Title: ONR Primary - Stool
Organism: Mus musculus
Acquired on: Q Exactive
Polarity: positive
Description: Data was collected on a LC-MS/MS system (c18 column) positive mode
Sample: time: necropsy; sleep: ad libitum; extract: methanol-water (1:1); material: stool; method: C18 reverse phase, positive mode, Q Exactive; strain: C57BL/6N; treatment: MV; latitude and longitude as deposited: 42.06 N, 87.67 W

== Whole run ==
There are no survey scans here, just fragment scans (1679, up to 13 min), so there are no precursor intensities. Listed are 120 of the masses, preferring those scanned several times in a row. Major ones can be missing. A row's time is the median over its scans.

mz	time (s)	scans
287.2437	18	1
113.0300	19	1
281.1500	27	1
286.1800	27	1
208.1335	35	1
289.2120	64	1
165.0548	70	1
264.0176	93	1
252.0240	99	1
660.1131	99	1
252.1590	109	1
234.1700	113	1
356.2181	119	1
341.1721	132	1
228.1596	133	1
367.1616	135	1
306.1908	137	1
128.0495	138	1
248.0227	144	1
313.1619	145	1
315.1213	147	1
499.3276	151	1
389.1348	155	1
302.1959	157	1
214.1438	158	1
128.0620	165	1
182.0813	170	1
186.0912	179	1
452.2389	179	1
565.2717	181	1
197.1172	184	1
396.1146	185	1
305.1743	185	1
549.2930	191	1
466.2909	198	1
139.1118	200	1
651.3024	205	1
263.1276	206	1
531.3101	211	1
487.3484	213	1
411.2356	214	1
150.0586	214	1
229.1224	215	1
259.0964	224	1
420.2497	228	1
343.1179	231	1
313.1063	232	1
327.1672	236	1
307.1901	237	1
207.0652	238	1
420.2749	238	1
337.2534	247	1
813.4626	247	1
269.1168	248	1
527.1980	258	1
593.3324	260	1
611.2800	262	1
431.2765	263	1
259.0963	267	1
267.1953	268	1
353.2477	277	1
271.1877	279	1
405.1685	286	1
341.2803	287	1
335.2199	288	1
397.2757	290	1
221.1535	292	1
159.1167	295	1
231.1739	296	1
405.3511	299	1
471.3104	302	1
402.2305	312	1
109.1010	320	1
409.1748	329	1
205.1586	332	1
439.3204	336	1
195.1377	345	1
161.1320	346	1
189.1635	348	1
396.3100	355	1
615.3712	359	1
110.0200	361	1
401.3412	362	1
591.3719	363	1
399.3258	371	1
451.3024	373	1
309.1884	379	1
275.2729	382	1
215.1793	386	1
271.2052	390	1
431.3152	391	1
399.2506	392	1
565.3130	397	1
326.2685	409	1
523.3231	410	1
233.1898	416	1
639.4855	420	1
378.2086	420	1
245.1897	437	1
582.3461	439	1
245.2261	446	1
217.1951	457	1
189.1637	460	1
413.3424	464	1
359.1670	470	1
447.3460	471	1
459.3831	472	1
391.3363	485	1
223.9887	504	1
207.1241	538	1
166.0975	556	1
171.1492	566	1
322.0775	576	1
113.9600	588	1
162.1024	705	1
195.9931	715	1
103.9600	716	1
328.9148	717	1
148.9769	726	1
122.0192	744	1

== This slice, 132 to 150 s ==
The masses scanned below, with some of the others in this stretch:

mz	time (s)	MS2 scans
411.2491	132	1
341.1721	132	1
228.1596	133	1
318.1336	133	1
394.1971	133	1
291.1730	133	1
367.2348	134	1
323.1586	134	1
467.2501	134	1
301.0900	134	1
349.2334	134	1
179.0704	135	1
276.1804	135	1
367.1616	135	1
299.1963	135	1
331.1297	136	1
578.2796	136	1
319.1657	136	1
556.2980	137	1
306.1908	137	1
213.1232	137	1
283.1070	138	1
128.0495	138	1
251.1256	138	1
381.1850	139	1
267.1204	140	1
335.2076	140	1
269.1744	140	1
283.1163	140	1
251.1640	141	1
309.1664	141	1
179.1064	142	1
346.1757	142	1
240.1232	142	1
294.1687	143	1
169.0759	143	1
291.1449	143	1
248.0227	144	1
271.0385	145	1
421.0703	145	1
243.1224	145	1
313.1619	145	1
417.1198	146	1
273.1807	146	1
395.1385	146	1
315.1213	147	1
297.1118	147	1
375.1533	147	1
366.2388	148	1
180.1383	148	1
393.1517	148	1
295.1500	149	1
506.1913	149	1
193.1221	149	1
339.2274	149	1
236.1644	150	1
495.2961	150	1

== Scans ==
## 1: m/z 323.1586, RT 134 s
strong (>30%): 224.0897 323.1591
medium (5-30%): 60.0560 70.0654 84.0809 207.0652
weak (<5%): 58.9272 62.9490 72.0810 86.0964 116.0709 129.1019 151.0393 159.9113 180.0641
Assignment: Ion formula probably C14H24N2NaO5+. Confidence 0.67.

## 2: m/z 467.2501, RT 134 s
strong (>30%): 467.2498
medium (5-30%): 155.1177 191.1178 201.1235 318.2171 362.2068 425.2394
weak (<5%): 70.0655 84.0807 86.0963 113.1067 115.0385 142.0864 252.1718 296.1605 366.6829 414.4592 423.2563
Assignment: Precursor loses C2H2O to 425.2394. Ion C22H35N4O7+, likely [M+H]+ of C22H34N4O7; structure open. This scan alone may not settle the call. Confidence 0.71.

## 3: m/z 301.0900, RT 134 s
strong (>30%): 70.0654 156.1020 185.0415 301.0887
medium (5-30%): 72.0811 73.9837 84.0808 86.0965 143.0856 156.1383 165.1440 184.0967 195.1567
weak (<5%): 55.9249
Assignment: Low-mass fragments fit 143.0856 C11H11+, 86.0965 C5H12N+, 84.0808 C5H10N+, 72.0811 C4H10N+, 70.0654 C4H8N+.

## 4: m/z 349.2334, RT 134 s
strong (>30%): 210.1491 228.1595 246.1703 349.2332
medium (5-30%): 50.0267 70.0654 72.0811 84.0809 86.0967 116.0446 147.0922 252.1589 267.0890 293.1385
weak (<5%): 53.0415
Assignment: Low-mass fragments fit 147.0922 C9H11N2+, 86.0967 C5H12N+, 84.0809 C5H10N+, 72.0811 C4H10N+, 70.0654 C4H8N+. Tentative formulas, best first: C16H33N2O6+ 0.32.

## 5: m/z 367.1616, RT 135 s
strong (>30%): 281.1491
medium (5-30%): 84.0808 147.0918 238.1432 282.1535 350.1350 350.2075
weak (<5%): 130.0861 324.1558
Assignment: Precursor loses NH3 to 350.1350. Ion formula probably C16H23N4O6+. This scan alone may not settle the call. Confidence 0.77.

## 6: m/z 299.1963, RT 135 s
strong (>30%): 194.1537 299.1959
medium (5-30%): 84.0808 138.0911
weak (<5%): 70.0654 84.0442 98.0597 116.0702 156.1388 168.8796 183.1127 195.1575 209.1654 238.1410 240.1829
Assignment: Peaks explained: 194.1537 C12H20NO+, 138.0911 C8H12NO+. Ion formula probably C15H27N2O4+. Confidence 0.89.

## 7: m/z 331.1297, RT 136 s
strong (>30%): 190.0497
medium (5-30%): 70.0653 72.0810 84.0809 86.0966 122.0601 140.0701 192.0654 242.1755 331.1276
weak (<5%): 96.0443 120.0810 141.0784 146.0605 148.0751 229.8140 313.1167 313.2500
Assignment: Low-mass fragments fit 122.0601 C7H8NO+, 86.0966 C5H12N+, 84.0809 C5H10N+, 72.0810 C4H10N+, 70.0653 C4H8N+. Tentative formulas, best first: C17H19N2O5+ 0.31.

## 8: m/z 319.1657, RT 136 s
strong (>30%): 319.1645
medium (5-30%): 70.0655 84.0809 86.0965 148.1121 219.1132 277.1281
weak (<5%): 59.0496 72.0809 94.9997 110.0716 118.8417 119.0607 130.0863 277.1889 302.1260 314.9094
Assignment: Ion formula probably C17H23N2O4+. This scan alone may not settle the call. Confidence 0.68.

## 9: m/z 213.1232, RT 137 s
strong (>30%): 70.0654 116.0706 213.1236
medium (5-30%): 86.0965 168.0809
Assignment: [M+H]+ of C10H16N2O3; a weak lead is Pro-Pro, O=C(O)C1CCCN1C(=O)C1CCCN1 or something close to it. Confidence 0.51. Class: Carboxylic acids and derivatives.

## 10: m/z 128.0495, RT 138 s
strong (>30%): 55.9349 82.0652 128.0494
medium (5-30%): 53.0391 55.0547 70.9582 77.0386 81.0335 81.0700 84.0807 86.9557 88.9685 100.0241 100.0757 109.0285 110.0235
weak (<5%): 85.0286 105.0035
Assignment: Ion formula C9H6N+; adduct and structure open. Another ion of the same compound would help confirm this.

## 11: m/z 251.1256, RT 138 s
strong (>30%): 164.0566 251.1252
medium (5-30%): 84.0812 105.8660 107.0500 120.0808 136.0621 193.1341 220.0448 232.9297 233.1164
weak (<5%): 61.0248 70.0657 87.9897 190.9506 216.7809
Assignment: Precursor loses H2O to 233.1164. Low-mass fragments fit 164.0566 C6H6N5O+, 120.0808 C8H10N+, 84.0812 C5H10N+, 70.0657 C4H8N+.

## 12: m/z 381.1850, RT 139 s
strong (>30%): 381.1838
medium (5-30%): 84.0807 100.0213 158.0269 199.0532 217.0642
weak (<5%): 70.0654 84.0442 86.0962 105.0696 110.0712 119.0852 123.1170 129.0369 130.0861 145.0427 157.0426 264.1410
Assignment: Low-mass fragments fit 123.1170 C9H15+, 119.0852 C9H11+, 86.0962 C5H12N+, 84.0807 C5H10N+, 70.0654 C4H8N+. Tentative formulas, best first: C19H29N2O4S+ 0.24.

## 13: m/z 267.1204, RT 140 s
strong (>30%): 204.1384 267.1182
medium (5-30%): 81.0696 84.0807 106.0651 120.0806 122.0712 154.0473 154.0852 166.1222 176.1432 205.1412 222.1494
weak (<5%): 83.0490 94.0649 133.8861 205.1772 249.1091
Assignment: Low-mass fragments fit 122.0712 C6H8N3+, 120.0806 C8H10N+, 106.0651 C7H8N+, 84.0807 C5H10N+, 81.0696 C6H9+.

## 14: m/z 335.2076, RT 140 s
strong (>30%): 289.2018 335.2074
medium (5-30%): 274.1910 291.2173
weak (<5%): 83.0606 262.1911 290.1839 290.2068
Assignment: Precursor loses CH2O2 to 289.2018. Tentative formulas, best first: C17H27N4O3+ 0.84; C16H31O7+ 0.15. Top candidate: [M+H]+ of C17H26N4O3.

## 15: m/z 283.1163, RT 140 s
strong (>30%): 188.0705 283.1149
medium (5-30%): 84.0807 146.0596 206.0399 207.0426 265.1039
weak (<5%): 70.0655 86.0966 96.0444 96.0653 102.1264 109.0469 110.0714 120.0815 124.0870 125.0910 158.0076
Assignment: Low-mass fragments fit 124.0870 C6H10N3+, 120.0815 C8H10N+, 96.0444 C5H6NO+, 84.0807 C5H10N+, 70.0655 C4H8N+.

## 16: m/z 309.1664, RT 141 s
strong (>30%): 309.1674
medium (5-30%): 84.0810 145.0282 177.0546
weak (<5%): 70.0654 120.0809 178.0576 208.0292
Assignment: Low-mass fragments fit 84.0810 C5H10N+, 70.0654 C4H8N+.

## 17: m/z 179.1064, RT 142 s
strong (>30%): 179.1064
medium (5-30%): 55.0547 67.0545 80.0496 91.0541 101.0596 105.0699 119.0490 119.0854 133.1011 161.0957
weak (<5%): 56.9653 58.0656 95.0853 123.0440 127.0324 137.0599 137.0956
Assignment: Precursor loses H2O to 161.0957, CH2O2 to 133.1011, C2H4O2 to 119.0854, C6H6 to 101.0596. Low-mass fragments fit 133.1011 C10H13+, 119.0854 C9H11+, 101.0596 C5H9O2+, 91.0541 C7H7+, 55.0547 C4H7+.

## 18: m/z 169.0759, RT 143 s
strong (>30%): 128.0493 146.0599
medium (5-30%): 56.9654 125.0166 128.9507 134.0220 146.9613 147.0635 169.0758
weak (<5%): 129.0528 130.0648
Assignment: Reads as calcium adduct ion (CaC5H13N4+). Confidence 0.74.

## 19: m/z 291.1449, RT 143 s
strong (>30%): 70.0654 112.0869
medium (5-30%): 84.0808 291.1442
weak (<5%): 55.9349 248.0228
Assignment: Low-mass fragments fit 112.0869 C5H10N3+, 84.0808 C5H10N+, 70.0654 C4H8N+. Tentative formulas, best first: C14H19N4O3+ 0.88. Top candidate: [M+H]+ of C14H18N4O3.

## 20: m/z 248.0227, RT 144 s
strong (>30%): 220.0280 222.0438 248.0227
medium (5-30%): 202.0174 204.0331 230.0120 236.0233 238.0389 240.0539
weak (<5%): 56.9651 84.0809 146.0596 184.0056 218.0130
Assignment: Reads as calcium adduct ion (CaC10H10NO4+). Confidence 0.82.

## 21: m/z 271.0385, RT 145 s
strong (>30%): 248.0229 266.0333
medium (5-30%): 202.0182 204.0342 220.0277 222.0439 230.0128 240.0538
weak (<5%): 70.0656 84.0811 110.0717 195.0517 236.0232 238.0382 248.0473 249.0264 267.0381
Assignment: Likely metal adduct ion. Confidence 0.66.

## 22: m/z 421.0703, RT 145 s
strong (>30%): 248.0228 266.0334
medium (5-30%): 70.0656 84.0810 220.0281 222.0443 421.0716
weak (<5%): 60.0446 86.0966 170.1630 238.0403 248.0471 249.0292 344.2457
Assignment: Low-mass fragments fit 84.0810 C5H10N+, 70.0656 C4H8N+.

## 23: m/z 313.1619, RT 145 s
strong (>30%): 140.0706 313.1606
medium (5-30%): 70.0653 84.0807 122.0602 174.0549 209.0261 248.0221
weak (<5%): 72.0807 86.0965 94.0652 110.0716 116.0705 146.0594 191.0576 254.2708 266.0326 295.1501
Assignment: Low-mass fragments fit 140.0706 C7H10NO2+, 122.0602 C7H8NO+, 84.0807 C5H10N+, 72.0807 C4H10N+, 70.0653 C4H8N+.

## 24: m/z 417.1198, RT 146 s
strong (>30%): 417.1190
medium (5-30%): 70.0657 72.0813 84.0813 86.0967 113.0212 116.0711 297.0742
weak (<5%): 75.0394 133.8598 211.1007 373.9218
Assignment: Ion C17H22N4NaO5S+, likely [M+Na]+ of C17H22N4O5S; structure open. Confidence 0.87. Class: Benzene and substituted derivatives. Another ion of the same compound would help confirm this.

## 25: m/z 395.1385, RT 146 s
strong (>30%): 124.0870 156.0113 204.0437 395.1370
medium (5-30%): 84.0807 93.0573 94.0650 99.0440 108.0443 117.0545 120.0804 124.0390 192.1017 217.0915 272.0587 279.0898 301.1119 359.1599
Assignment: Elutes with scan 24, and together they fit one molecule, C17H22N4O5S, as [M+Na]+ there and [M+H]+ here. The ion is then C17H23N4O5S+.

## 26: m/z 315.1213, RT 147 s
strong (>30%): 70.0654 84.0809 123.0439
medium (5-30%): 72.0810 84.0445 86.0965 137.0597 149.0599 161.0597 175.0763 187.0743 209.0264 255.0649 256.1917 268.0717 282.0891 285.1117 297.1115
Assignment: Precursor loses H2O to 297.1115. Low-mass fragments fit 123.0439 C7H7O2+, 84.0809 C5H10N+, 84.0445 C4H6NO+, 72.0810 C4H10N+, 70.0654 C4H8N+. Tentative formulas, best first: C13H20ClN4O3+ 0.14.

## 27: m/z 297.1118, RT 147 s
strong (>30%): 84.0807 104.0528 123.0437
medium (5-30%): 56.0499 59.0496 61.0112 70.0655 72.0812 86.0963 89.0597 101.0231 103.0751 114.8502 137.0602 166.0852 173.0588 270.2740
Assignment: Low-mass fragments fit 86.0963 C5H12N+, 84.0807 C5H10N+, 70.0655 C4H8N+, 59.0496 C3H7O+, 56.0499 C3H6N+.

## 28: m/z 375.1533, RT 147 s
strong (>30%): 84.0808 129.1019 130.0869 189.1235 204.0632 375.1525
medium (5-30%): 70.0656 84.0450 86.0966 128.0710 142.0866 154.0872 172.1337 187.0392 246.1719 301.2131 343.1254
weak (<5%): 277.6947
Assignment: Low-mass fragments fit 142.0866 C7H12NO2+, 130.0869 C6H12NO2+, 128.0710 C6H10NO2+, 84.0808 C5H10N+, 70.0656 C4H8N+.

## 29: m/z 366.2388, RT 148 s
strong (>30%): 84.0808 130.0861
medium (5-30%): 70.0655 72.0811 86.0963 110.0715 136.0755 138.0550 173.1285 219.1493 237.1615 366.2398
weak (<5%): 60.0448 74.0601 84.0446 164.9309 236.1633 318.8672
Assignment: Tentative formulas, best first: C19H32N3O4+ 0.78. Top candidate: [M+H]+ of C19H31N3O4. Assuming C19H32N3O4+: assigned ions: 130.0861 C6H12NO2+, 84.0808 C5H10N+, 70.0655 C4H8N+.

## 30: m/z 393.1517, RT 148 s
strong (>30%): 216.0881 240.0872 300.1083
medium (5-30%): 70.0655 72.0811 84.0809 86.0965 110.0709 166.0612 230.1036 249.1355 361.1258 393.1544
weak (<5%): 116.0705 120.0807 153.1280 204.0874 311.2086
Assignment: Assigned ions: 300.1083 C14H14N5O3+, 216.0881 C10H10N5O+, 84.0809 C5H10N+, 70.0655 C4H8N+. Tentatively COC(=O)NC(C(=O)OC)C(O)Cc1c(C)nc2n(C)c3nc[nH]c3c(=O)n12 (C16H20N6O6, [M+H]+). Confidence 0.64. Class: Carboxylic acids and derivatives.
Ranked candidates for C16H20N6O6 [M+H]+:
COC(=O)NC(C(=O)OC)C(O)Cc1c(C)nc2n(C)c3nc[nH]c3c(=O)n12 (64%)
something else (36%)

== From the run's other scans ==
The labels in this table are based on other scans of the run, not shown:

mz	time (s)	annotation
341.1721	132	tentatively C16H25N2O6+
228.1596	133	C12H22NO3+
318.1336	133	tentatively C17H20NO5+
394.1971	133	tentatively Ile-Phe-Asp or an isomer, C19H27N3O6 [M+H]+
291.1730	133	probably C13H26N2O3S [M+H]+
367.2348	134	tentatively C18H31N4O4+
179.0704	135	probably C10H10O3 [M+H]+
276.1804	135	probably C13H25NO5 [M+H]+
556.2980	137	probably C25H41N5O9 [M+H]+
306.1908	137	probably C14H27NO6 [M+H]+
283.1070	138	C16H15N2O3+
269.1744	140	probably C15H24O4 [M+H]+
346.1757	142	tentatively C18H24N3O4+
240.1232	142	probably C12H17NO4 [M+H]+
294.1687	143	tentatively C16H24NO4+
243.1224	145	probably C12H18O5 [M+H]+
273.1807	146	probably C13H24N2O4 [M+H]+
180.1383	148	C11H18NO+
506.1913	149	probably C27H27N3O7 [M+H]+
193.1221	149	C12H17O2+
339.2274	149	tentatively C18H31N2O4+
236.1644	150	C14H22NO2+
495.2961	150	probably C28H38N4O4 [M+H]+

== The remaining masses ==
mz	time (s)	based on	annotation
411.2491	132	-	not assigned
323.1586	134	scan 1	tentatively C14H24N2NaO5+
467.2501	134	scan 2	probably C22H34N4O7 [M+H]+
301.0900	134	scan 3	not assigned
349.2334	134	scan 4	not assigned
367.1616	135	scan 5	tentatively C16H23N4O6+
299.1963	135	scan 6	tentatively C15H27N2O4+
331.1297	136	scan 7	not assigned
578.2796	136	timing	probably [M+Na]+ of the molecule that gives 556.2980 (C25H41N5O9)
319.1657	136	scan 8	tentatively C17H23N2O4+
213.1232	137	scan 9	tentatively Pro-Pro or an isomer, C10H16N2O3 [M+H]+
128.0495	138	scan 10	probably C9H6N+
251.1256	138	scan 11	not assigned
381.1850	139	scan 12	not assigned
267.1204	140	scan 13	not assigned
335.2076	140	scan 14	not assigned
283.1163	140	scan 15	not assigned
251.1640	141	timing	probably [M+H-H2O]+ of the molecule that gives 269.1744 (C15H24O4)
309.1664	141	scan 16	not assigned
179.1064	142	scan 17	not assigned
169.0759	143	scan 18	probably a calcium adduct ion
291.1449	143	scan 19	not assigned
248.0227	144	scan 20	probably a calcium adduct ion
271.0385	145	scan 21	probably a metal adduct ion
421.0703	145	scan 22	not assigned
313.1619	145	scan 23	not assigned
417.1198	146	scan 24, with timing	probably [M+Na]+ of the molecule that gives 395.1385 (C17H22N4O5S)
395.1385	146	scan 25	probably C17H22N4O5S [M+H]+
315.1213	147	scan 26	not assigned
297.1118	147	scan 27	not assigned
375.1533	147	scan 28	not assigned
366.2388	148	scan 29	not assigned
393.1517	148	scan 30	tentatively COC(=O)NC(C(=O)OC)C(O)Cc1c(C)nc2n(C)c3nc[nH]c3c(=O)n12, C16H20N6O6 [M+H]+
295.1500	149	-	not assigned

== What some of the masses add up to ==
- At 137 s, 2 masses probably come from one molecule, C25H41N5O9: 556.2980 [M+H]+ and 578.2796 [M+Na]+.
- At 140 s, 2 masses probably come from one molecule, C15H24O4: 269.1744 [M+H]+ and 251.1640 [M+H-H2O]+.
- At 146 s, 2 masses probably come from one molecule, C17H22N4O5S: 395.1385 [M+H]+ and 417.1198 [M+Na]+.